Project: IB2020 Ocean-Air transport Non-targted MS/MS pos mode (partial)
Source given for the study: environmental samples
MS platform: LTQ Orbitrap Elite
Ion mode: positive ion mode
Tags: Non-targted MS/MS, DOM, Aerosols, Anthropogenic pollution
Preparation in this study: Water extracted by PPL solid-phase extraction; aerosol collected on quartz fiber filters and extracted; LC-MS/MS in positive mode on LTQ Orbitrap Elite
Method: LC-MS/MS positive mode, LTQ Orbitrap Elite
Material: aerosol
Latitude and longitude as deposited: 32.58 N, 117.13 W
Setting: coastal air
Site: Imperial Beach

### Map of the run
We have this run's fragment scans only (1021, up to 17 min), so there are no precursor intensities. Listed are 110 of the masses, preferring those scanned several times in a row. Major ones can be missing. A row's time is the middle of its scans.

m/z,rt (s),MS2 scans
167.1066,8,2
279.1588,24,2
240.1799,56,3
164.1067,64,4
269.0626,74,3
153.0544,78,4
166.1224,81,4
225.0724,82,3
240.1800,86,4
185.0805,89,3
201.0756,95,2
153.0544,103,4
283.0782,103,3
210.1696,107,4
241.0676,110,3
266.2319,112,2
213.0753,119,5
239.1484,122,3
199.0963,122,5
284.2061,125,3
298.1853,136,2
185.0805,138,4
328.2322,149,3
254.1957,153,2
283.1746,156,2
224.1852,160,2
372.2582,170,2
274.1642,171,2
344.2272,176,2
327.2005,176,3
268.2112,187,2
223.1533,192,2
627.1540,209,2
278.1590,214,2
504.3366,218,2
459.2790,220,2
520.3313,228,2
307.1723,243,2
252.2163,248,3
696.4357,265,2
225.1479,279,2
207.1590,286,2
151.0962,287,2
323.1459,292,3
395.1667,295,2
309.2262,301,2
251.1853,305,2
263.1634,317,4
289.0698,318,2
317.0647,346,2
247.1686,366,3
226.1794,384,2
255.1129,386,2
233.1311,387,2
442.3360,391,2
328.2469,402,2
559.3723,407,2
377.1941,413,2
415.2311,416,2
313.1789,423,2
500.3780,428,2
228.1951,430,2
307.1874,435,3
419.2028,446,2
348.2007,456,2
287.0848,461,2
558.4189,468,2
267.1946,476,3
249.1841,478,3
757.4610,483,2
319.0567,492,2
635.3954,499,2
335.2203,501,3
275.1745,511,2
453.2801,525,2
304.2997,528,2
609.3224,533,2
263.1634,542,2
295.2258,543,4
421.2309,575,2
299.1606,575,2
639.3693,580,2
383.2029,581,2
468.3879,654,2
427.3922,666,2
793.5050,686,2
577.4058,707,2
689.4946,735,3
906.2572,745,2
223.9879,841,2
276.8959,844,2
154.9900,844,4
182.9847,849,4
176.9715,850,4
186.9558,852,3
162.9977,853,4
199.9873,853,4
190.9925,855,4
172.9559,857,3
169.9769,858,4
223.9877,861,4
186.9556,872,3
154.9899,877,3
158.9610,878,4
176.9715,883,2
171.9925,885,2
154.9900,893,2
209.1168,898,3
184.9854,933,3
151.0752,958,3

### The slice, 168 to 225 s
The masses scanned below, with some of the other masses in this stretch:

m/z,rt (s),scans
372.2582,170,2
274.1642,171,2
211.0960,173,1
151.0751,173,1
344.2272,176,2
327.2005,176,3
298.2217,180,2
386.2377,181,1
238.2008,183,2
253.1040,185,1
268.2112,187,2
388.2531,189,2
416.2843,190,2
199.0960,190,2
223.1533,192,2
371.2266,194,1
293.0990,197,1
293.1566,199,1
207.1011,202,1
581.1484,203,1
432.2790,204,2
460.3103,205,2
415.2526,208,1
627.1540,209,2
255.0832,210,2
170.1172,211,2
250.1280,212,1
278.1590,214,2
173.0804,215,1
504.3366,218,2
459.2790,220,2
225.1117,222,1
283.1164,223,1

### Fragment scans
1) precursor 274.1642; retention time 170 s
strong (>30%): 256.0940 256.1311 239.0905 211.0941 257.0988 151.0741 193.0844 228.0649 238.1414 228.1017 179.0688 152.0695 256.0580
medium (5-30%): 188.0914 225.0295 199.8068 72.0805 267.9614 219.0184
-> Small ions: 72.0805 C4H10N+.

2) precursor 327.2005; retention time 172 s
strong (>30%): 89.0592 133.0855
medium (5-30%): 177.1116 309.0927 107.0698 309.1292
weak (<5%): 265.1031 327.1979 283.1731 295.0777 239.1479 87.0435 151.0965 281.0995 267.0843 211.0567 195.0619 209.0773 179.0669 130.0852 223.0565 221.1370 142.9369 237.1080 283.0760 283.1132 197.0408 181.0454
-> Tentatively heptaethylene glycol, OCCOCCOCCOCCOCCOCCOCCO or a related isomer (C14H30O8, [M+H]+). (p = 0.67).
Fragment ions:
327.1979 = C14H31O8+ precursor
177.1116 = C8H17O4+ loss of C6H14O4
133.0855 = C6H13O3+ loss of C8H18O5
107.0698 = C4H11O3+
89.0592 = C4H9O2+
Structure candidates for C14H30O8 [M+H]+, most likely first:
0.13 heptaethylene glycol, OCCOCCOCCOCCOCCOCCOCCO
0.87 something else

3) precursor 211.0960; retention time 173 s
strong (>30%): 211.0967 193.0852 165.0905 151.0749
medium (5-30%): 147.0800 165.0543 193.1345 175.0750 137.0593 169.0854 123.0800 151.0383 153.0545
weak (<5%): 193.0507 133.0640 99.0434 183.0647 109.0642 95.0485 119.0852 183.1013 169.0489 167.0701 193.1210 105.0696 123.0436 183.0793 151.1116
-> Composition C11H15O4+; not identified further. (p = 1.00).
Fragment ions:
211.0967 = C11H15O4+ precursor
193.0852 = C11H13O3+ loss of H2O
183.1013 = C10H15O3+ loss of CO
183.0647 = C9H11O4+ loss of C2H4
175.0750 = C11H11O2+ loss of 2 H2O
169.0854 = C9H13O3+ loss of C2H2O
169.0489 = C8H9O4+ loss of C3H6
167.0701 = C9H11O3+ loss of C2H4O
165.0905 = C10H13O2+ loss of CH2O2
165.0543 = C9H9O3+ loss of C2H6O
153.0545 = C8H9O3+ loss of C3H6O
151.0749 = C9H11O2+ loss of C2H4O2
151.0383 = C8H7O3+ loss of C3H8O
147.0800 = C10H11O+ loss of CH2O2 + H2O
137.0593 = C8H9O2+ loss of C3H6O2
133.0640 = C9H9O+ loss of C2H6O3
123.0800 = C8H11O+ loss of C3H4O3
123.0436 = C7H7O2+ loss of C4H8O2
119.0852 = C9H11+ loss of C2H4O4
109.0642 = C7H9O+ loss of C4H6O3
105.0696 = C8H9+ loss of C3H6O4
99.0434 = C5H7O2+ loss of C6H8O2
95.0485 = C6H7O+ loss of C5H8O3

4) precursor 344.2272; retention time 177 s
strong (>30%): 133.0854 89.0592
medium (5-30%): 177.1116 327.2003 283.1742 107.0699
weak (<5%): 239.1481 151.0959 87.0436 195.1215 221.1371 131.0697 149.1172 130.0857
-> Comes out with scan 2, and the two masses fit one molecule, C14H30O8, as [M+H]+ there and [M+NH4]+ here. [M+NH4]+ of C14H30O8: heptaethylene glycol, OCCOCCOCCOCCOCCOCCOCCO. (p = 0.96).
Fragment ions:
327.2003 = C14H31O8+ loss of NH3
283.1742 = C12H27O7+ (piece *OCCOCCOCCOCCOCCOCCO)
239.1481 = C10H23O6+ (piece *OCCOCCOCCOCCOCCO)
177.1116 = C8H17O4+ (piece *CCOCCOCCOCCO)
133.0854 = C6H13O3+ (piece *CCOCCOCCO)
107.0699 = C4H11O3+ (piece *OCCOCCO)
89.0592 = C4H9O2+ (piece *CCOCCO)
Structure candidates for C14H30O8 [M+NH4]+, most likely first:
0.96 heptaethylene glycol, OCCOCCOCCOCCOCCOCCOCCO
0.04 something else

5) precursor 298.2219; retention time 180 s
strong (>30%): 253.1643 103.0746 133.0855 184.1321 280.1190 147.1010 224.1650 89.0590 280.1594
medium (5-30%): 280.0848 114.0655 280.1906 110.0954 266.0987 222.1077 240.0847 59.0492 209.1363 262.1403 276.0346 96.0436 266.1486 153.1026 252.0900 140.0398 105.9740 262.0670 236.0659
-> Best ion formula, uncertain: C13H32NO6+. This scan alone may not settle the call. (p = 0.77).
Fragment ions:
253.1643 = C11H25O6+ loss of C2H7N
184.1321 = C10H18NO2+
147.1010 = C7H15O3+
133.0855 = C6H13O3+
103.0746 = C5H11O2+
89.0590 = C4H9O2+
59.0492 = C3H7O+

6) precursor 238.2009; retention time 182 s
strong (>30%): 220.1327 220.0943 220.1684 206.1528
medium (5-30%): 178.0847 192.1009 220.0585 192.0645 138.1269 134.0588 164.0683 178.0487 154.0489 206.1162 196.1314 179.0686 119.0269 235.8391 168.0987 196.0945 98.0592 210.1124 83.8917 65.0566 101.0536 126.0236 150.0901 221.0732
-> Not annotated.

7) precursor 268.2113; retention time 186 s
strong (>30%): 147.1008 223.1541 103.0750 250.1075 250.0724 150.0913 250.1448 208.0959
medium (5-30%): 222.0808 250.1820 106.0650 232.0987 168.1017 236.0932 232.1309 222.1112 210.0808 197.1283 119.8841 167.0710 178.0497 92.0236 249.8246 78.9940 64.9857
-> Composition C12H30NO5+; not identified further. This scan alone may not settle the call.

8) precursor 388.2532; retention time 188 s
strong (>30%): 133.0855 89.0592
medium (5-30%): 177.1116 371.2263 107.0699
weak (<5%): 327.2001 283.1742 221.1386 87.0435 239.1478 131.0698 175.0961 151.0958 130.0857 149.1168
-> [M+NH4]+ of C16H34O9, probably Octaethylene glycol, OCCOCCOCCOCCOCCOCCOCCOCCO. (p = 0.89).
Fragment ions:
371.2263 = C16H35O9+ loss of NH3
177.1116 = C8H17O4+ (piece *CCOCCOCCOCCO)
133.0855 = C6H13O3+ (piece *CCOCCOCCO)
107.0699 = C4H11O3+ (piece *OCCOCCO)
89.0592 = C4H9O2+ (piece *CCOCCO)
Structure candidates for C16H34O9 [M+NH4]+, most likely first:
0.89 Octaethylene glycol, OCCOCCOCCOCCOCCOCCOCCOCCO
0.11 something else

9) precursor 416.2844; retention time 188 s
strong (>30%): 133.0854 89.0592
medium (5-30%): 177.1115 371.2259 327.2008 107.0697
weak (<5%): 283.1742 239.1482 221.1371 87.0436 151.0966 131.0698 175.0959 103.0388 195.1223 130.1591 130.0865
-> C18H42NO9+; most likely C18H38O9 as [M+NH4]+. No structure assigned. (p = 0.84).
Fragment ions:
371.2259 = C16H35O9+ loss of C2H7N
327.2008 = C14H31O8+ loss of C4H11NO
283.1742 = C12H27O7+ loss of C6H15NO2
177.1115 = C8H17O4+
133.0854 = C6H13O3+
107.0697 = C4H11O3+
89.0592 = C4H9O2+
Structure candidates for C18H38O9 [M+NH4]+, most likely first:
0.41 3,6,9,12,15,18,21,24-octaoxahexacosan-1-ol, CCOCCOCCOCCOCCOCCOCCOCCOCCO
0.59 something else

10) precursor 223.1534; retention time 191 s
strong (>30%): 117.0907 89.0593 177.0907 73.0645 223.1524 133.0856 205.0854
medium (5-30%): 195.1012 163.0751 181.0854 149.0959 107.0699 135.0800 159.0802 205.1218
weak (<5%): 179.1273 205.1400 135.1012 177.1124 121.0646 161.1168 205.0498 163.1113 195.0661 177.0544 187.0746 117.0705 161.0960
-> [M+H]+ of C10H22O5, probably 3,6,9,12-Tetraoxatetradecan-1-ol, CCOCCOCCOCCOCCO. (p = 0.73).
Fragment ions:
223.1524 = C10H23O5+ precursor
179.1273 = C8H19O4+ loss of C2H4O
135.0800 = C9H11O+
133.0856 = C6H13O3+ loss of C4H10O2
117.0907 = C6H13O2+ (piece *CCOCCOCC)
107.0699 = C4H11O3+ (piece *OCCOCCO)
89.0593 = C4H9O2+ loss of C6H14O3
73.0645 = C4H9O+ (piece *CCOCC)
Structure candidates for C10H22O5 [M+H]+, most likely first:
0.73 3,6,9,12-Tetraoxatetradecan-1-ol, CCOCCOCCOCCOCCO
0.27 something else

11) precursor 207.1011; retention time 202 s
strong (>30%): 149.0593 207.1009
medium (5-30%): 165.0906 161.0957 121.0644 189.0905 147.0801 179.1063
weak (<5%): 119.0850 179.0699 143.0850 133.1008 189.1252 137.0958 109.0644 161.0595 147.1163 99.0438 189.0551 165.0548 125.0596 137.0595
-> Composition C12H15O3+; not identified further. (p = 0.99).
Fragment ions:
207.1009 = C12H15O3+ precursor
189.0905 = C12H13O2+ loss of H2O
179.1063 = C11H15O2+ loss of CO
165.0906 = C10H13O2+ loss of C2H2O
161.0957 = C11H13O+ loss of CH2O2
149.0593 = C9H9O2+ loss of C3H6O
147.0801 = C10H11O+ loss of C2H4O2
121.0644 = C8H9O+ loss of C4H6O2

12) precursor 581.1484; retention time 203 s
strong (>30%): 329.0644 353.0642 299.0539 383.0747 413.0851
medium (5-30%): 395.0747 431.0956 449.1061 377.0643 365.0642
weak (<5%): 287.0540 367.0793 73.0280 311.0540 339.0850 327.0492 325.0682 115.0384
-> Composition C26H29O15+; not identified further. (p = 1.00).
Fragment ions:
449.1061 = C21H21O11+ loss of C5H8O4
431.0956 = C21H19O10+ loss of C5H10O5
413.0851 = C21H17O9+ loss of C5H12O6
383.0747 = C20H15O8+ loss of C6H14O7
353.0642 = C19H13O7+
329.0644 = C17H13O7+
299.0539 = C16H11O6+
287.0540 = C15H11O6+

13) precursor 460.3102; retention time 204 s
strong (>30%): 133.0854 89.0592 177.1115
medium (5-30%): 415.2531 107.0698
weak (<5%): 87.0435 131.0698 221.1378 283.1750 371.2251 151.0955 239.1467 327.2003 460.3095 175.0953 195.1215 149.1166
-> [M+NH4]+ of C20H42O10; best candidate, uncertain: PEG-10EO, CCOCCOCCOCCOCCOCCOCCOCCOCCOCCO. (p = 0.54).
Fragment ions:
460.3095 = C20H46NO10+ precursor
415.2531 = C18H39O10+ loss of C2H7N
177.1115 = C8H17O4+
133.0854 = C6H13O3+
107.0698 = C4H11O3+
89.0592 = C4H9O2+
87.0435 = C4H7O2+
Structure candidates for C20H42O10 [M+NH4]+, most likely first:
0.54 PEG-10EO, CCOCCOCCOCCOCCOCCOCCOCCOCCOCCO
0.46 something else

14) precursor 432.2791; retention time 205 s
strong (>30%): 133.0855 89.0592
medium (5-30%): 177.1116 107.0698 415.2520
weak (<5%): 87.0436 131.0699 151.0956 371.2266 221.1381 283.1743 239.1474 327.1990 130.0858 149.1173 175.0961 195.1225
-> [M+NH4]+ of C18H38O10, probably Nonaethylene glycol, OCCOCCOCCOCCOCCOCCOCCOCCOCCO. (p = 0.88).
Fragment ions:
415.2520 = C18H39O10+ loss of NH3
177.1116 = C8H17O4+ (piece *CCOCCOCCOCCO)
133.0855 = C6H13O3+ (piece *CCOCCOCCO)
107.0698 = C4H11O3+ (piece *OCCOCCO)
89.0592 = C4H9O2+ (piece *CCOCCO)
87.0436 = C4H7O2+
Structure candidates for C18H38O10 [M+NH4]+, most likely first:
0.88 Nonaethylene glycol, OCCOCCOCCOCCOCCOCCOCCOCCOCCO
0.12 something else

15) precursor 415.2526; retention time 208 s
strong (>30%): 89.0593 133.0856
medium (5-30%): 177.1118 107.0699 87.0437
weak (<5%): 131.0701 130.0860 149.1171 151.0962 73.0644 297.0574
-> Comes out with scan 14, and the two masses fit one molecule, C18H38O10, as [M+NH4]+ there and [M+H]+ here. [M+H]+ of C18H38O10: Nonaethylene glycol, OCCOCCOCCOCCOCCOCCOCCOCCOCCO, or an isomer much like it. (p = 0.94). Likely class: Organooxygen compounds.
Fragment ions:
177.1118 = C8H17O4+
133.0856 = C6H13O3+
107.0699 = C4H11O3+
89.0593 = C4H9O2+
87.0437 = C4H7O2+
Structure candidates for C18H38O10 [M+H]+, most likely first:
0.46 Nonaethylene glycol, OCCOCCOCCOCCOCCOCCOCCOCCOCCO
0.54 something else

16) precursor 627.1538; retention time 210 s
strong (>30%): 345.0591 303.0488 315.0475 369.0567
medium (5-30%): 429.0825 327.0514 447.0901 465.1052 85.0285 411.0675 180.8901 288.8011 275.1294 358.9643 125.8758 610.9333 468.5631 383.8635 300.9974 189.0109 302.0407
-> Neutral losses: C6H12O6 to 447.0901, C12H20O10 to 303.0488. Small ions: 85.0285 C4H5O2+.

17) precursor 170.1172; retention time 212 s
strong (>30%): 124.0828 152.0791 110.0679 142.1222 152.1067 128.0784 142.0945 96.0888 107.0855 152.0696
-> C9H16NO2+; most likely C9H15NO2 as [M+H]+. No structure assigned.

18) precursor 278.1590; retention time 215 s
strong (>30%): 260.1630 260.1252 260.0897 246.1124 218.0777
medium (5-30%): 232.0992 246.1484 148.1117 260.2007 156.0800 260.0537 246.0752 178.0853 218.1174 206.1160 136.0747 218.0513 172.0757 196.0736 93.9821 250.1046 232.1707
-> Best ion formula, uncertain: C12H24NO6+. This ion alone may not settle the call.

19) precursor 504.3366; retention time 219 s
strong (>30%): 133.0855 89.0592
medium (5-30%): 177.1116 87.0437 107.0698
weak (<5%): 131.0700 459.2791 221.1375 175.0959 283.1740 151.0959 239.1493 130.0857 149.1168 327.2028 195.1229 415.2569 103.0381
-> [M+NH4]+ of C22H46O11; best candidate, uncertain: CCOCCOCCOCCOCCOCCOCCOCCOCCOCCOCCO. (p = 0.64).
Fragment ions:
177.1116 = C8H17O4+
133.0855 = C6H13O3+
131.0700 = C6H11O3+
107.0698 = C4H11O3+
89.0592 = C4H9O2+
87.0437 = C4H7O2+
Structure candidates for C22H46O11 [M+NH4]+, most likely first:
0.64 CCOCCOCCOCCOCCOCCOCCOCCOCCOCCOCCO
0.03 OCCOCCOCCOCCOCCCCOCCOCCOCCOCCOCCO
0.33 something else

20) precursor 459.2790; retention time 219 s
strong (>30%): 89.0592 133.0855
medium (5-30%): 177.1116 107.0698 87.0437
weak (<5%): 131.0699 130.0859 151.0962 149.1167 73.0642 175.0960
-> [M+H]+ of C20H42O11, probably decaethylene glycol, OCCOCCOCCOCCOCCOCCOCCOCCOCCOCCO. (p = 0.70).
Fragment ions:
177.1116 = C8H17O4+ (piece *CCOCCOCCOCCO)
133.0855 = C6H13O3+ (piece *CCOCCOCCO)
107.0698 = C4H11O3+ (piece *OCCOCCO)
89.0592 = C4H9O2+ (piece *CCOCCO)
87.0437 = C4H7O2+
Structure candidates for C20H42O11 [M+H]+, most likely first:
0.70 decaethylene glycol, OCCOCCOCCOCCOCCOCCOCCOCCOCCOCCO
0.30 something else

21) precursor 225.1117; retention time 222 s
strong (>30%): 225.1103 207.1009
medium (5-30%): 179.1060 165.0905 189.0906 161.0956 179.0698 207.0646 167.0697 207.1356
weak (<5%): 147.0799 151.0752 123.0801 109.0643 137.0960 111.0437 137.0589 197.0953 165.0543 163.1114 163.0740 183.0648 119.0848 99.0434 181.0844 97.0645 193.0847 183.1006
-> C12H17O4+; most likely C12H16O4 as [M+H]+. No structure assigned. (p = 0.92).
Fragment ions:
225.1103 = C12H17O4+ precursor
207.1009 = C12H15O3+ loss of H2O
193.0847 = C11H13O3+ loss of CH4O
189.0906 = C12H13O2+ loss of 2 H2O
183.1006 = C10H15O3+ loss of C2H2O
183.0648 = C9H11O4+ loss of C3H6
181.0844 = C10H13O3+ loss of C2H4O
179.1060 = C11H15O2+ loss of CH2O2
179.0698 = C10H11O3+ loss of C2H6O
167.0697 = C9H11O3+ loss of C3H6O
165.0905 = C10H13O2+ loss of C2H4O2
165.0543 = C9H9O3+ loss of C3H8O
163.1114 = C11H15O+ loss of CH2O3
163.0740 = C10H11O2+ loss of C2H6O2
161.0956 = C11H13O+ loss of CH2O2 + H2O
151.0752 = C9H11O2+ loss of C3H6O2
147.0799 = C10H11O+ loss of C2H6O3
137.0960 = C9H13O+ loss of C3H4O3
137.0589 = C8H9O2+ loss of C4H8O2
123.0801 = C8H11O+ loss of C4H6O3
119.0848 = C9H11+ loss of C3H6O4
111.0437 = C6H7O2+ loss of C6H10O2
109.0643 = C7H9O+ loss of C5H8O3
99.0434 = C5H7O2+ loss of C7H10O2
97.0645 = C6H9O+ loss of C6H8O3

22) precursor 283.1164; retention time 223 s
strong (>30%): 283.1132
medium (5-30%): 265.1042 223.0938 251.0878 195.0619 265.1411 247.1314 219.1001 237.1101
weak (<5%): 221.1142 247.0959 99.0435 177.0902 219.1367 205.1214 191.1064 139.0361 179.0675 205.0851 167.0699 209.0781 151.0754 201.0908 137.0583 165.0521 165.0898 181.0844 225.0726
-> Best ion formula, uncertain: C12H20NaO6+. (p = 0.74).
Fragment ions:
283.1132 = C12H20NaO6+ precursor
265.1042 = C12H18NaO5+ loss of H2O
251.0878 = C11H16NaO5+ loss of CH4O
225.0726 = C9H14NaO5+ loss of C3H6O
223.0938 = C10H16NaO4+ loss of C2H4O2
221.1142 = C11H18NaO3+ loss of CH2O3
209.0781 = C9H14NaO4+ loss of C3H6O2
205.0851 = C12H13O3+
195.0619 = C8H12NaO4+ loss of C4H8O2
191.1064 = C12H15O2+
181.0844 = C10H13O3+
179.0675 = C8H12NaO3+ loss of C4H8O3
177.0902 = C11H13O2+
167.0699 = C9H11O3+
165.0898 = C10H13O2+
165.0521 = C7H10NaO3+ loss of C5H10O3
151.0754 = C9H11O2+
139.0361 = C5H8NaO3+ loss of C7H12O3
137.0583 = C8H9O2+
99.0435 = C5H7O2+ loss of C7H13NaO4

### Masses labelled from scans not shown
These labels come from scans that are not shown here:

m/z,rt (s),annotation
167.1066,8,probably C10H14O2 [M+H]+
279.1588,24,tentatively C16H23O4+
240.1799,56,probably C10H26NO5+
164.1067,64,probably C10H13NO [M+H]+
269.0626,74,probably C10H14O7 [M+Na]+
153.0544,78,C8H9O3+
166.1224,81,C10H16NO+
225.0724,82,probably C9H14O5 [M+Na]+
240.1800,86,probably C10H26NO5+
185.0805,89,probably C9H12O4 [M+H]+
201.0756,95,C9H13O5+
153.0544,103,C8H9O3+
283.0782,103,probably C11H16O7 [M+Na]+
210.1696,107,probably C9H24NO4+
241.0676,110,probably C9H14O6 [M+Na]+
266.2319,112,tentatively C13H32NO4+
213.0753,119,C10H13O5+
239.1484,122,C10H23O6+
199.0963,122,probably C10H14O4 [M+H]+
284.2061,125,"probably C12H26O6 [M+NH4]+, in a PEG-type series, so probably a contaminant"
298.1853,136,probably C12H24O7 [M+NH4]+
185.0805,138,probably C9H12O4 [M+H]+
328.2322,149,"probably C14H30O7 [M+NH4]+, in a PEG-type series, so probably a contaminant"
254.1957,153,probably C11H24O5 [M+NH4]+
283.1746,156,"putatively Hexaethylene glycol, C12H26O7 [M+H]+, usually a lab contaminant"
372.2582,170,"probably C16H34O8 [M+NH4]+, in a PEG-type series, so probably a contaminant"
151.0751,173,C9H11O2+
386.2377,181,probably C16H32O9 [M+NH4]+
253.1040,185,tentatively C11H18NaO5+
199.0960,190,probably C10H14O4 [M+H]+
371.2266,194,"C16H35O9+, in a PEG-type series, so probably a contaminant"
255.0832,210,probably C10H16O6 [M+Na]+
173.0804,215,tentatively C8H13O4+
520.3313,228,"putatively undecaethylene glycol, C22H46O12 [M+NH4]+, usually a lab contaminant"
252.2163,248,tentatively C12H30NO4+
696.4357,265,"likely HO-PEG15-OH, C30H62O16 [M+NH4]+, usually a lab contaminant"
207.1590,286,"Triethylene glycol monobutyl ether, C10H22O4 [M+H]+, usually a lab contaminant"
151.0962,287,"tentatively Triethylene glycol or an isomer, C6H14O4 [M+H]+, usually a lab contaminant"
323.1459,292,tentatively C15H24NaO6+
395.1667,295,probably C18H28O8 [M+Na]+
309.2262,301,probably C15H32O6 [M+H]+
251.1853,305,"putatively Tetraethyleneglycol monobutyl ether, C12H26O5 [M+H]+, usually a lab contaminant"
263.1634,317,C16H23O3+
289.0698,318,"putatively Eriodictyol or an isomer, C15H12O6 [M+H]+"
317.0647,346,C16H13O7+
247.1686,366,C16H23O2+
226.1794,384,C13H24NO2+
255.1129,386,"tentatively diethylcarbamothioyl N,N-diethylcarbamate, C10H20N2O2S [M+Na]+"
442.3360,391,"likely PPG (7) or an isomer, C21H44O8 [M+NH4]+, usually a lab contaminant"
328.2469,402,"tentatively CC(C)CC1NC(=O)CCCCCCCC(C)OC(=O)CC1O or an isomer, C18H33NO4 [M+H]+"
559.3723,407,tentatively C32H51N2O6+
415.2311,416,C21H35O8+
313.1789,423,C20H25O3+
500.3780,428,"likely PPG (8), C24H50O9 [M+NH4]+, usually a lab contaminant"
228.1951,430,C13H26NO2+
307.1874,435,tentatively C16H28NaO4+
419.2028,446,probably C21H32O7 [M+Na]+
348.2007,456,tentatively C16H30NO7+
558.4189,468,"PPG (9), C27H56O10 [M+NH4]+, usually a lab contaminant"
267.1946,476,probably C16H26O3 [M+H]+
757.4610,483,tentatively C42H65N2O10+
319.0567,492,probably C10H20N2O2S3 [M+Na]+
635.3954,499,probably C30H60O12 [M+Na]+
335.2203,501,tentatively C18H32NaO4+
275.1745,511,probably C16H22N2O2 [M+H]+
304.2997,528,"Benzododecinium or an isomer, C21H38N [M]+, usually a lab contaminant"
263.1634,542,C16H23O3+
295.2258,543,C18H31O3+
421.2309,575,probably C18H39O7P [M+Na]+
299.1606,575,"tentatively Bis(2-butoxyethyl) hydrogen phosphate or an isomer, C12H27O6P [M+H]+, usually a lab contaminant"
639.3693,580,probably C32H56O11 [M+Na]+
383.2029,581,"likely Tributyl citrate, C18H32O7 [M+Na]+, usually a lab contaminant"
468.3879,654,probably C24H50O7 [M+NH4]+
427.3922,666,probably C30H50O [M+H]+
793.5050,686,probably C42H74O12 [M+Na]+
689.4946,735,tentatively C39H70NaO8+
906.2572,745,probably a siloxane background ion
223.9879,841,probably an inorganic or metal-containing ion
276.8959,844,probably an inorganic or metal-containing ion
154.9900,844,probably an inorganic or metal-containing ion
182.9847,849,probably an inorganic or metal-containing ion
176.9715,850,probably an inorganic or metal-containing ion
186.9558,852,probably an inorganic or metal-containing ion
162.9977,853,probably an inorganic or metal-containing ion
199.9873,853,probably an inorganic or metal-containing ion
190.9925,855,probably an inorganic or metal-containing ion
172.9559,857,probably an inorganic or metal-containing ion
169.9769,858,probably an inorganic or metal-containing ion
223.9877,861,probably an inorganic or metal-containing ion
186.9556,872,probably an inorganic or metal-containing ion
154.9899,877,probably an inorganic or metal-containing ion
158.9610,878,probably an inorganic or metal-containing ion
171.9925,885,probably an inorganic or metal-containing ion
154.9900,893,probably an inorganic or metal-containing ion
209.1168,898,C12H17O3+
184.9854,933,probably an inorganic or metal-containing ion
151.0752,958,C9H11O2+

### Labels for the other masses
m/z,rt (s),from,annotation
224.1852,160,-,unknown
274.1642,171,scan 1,unknown
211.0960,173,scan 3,C11H15O4+
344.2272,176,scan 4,"heptaethylene glycol, C14H30O8 [M+NH4]+, usually a lab contaminant"
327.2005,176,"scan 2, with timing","probably [M+H]+ of the molecule that gives 344.2272 (heptaethylene glycol), usually a lab contaminant"
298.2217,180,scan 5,tentatively C13H32NO6+
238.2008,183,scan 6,unknown
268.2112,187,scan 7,probably C12H30NO5+
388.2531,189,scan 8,"likely Octaethylene glycol, C16H34O9 [M+NH4]+, usually a lab contaminant"
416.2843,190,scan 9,"probably C18H38O9 [M+NH4]+, in a PEG-type series, so probably a contaminant"
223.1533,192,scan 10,"likely 3,6,9,12-Tetraoxatetradecan-1-ol, C10H22O5 [M+H]+, usually a lab contaminant"
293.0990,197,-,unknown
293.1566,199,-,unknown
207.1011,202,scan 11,C12H15O3+
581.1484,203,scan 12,C26H29O15+
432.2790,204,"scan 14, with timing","probably [M+NH4]+ of the molecule that gives 415.2526 (Nonaethylene glycol or an isomer), usually a lab contaminant"
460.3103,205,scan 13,"tentatively PEG-10EO, C20H42O10 [M+NH4]+, usually a lab contaminant"
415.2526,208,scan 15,"Nonaethylene glycol or an isomer, C18H38O10 [M+H]+, usually a lab contaminant"
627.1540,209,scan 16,unknown
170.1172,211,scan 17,probably C9H15NO2 [M+H]+
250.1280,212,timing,probably [M+NH4]+ of the molecule that gives 255.0832 (C10H16O6)
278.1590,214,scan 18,tentatively C12H24NO6+
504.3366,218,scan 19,"tentatively CCOCCOCCOCCOCCOCCOCCOCCOCCOCCOCCO, C22H46O11 [M+NH4]+, usually a lab contaminant"
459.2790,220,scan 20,"likely decaethylene glycol, C20H42O11 [M+H]+, usually a lab contaminant"
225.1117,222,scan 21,probably C12H16O4 [M+H]+
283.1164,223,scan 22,tentatively C12H20NaO6+
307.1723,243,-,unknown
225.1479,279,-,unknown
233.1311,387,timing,"probably [M+H]+ of the molecule that gives 255.1129 (tentatively diethylcarbamothioyl N,N-diethylcarbamate)"
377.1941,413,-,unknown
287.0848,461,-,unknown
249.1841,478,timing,probably [M+H-H2O]+ of the molecule that gives 267.1946 (C16H26O3)
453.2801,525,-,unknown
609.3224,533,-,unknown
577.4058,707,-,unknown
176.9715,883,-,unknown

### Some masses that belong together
- At 176 s, 2 masses probably come from one molecule, heptaethylene glycol (C14H30O8), usually a lab contaminant: 344.2272 [M+NH4]+ and 327.2005 [M+H]+.
- At 208 s, 2 masses probably come from one molecule, Nonaethylene glycol or an isomer (C18H38O10), usually a lab contaminant: 415.2526 [M+H]+ and 432.2790 [M+NH4]+.
- At 210 s, 2 masses probably come from one molecule, C10H16O6: 255.0832 [M+Na]+ and 250.1280 [M+NH4]+.
- At 386 s, 2 masses probably come from one molecule, tentatively diethylcarbamothioyl N,N-diethylcarbamate (C10H20N2O2S): 255.1129 [M+Na]+ and 233.1311 [M+H]+.
- At 476 s, 2 masses probably come from one molecule, C16H26O3: 267.1946 [M+H]+ and 249.1841 [M+H-H2O]+.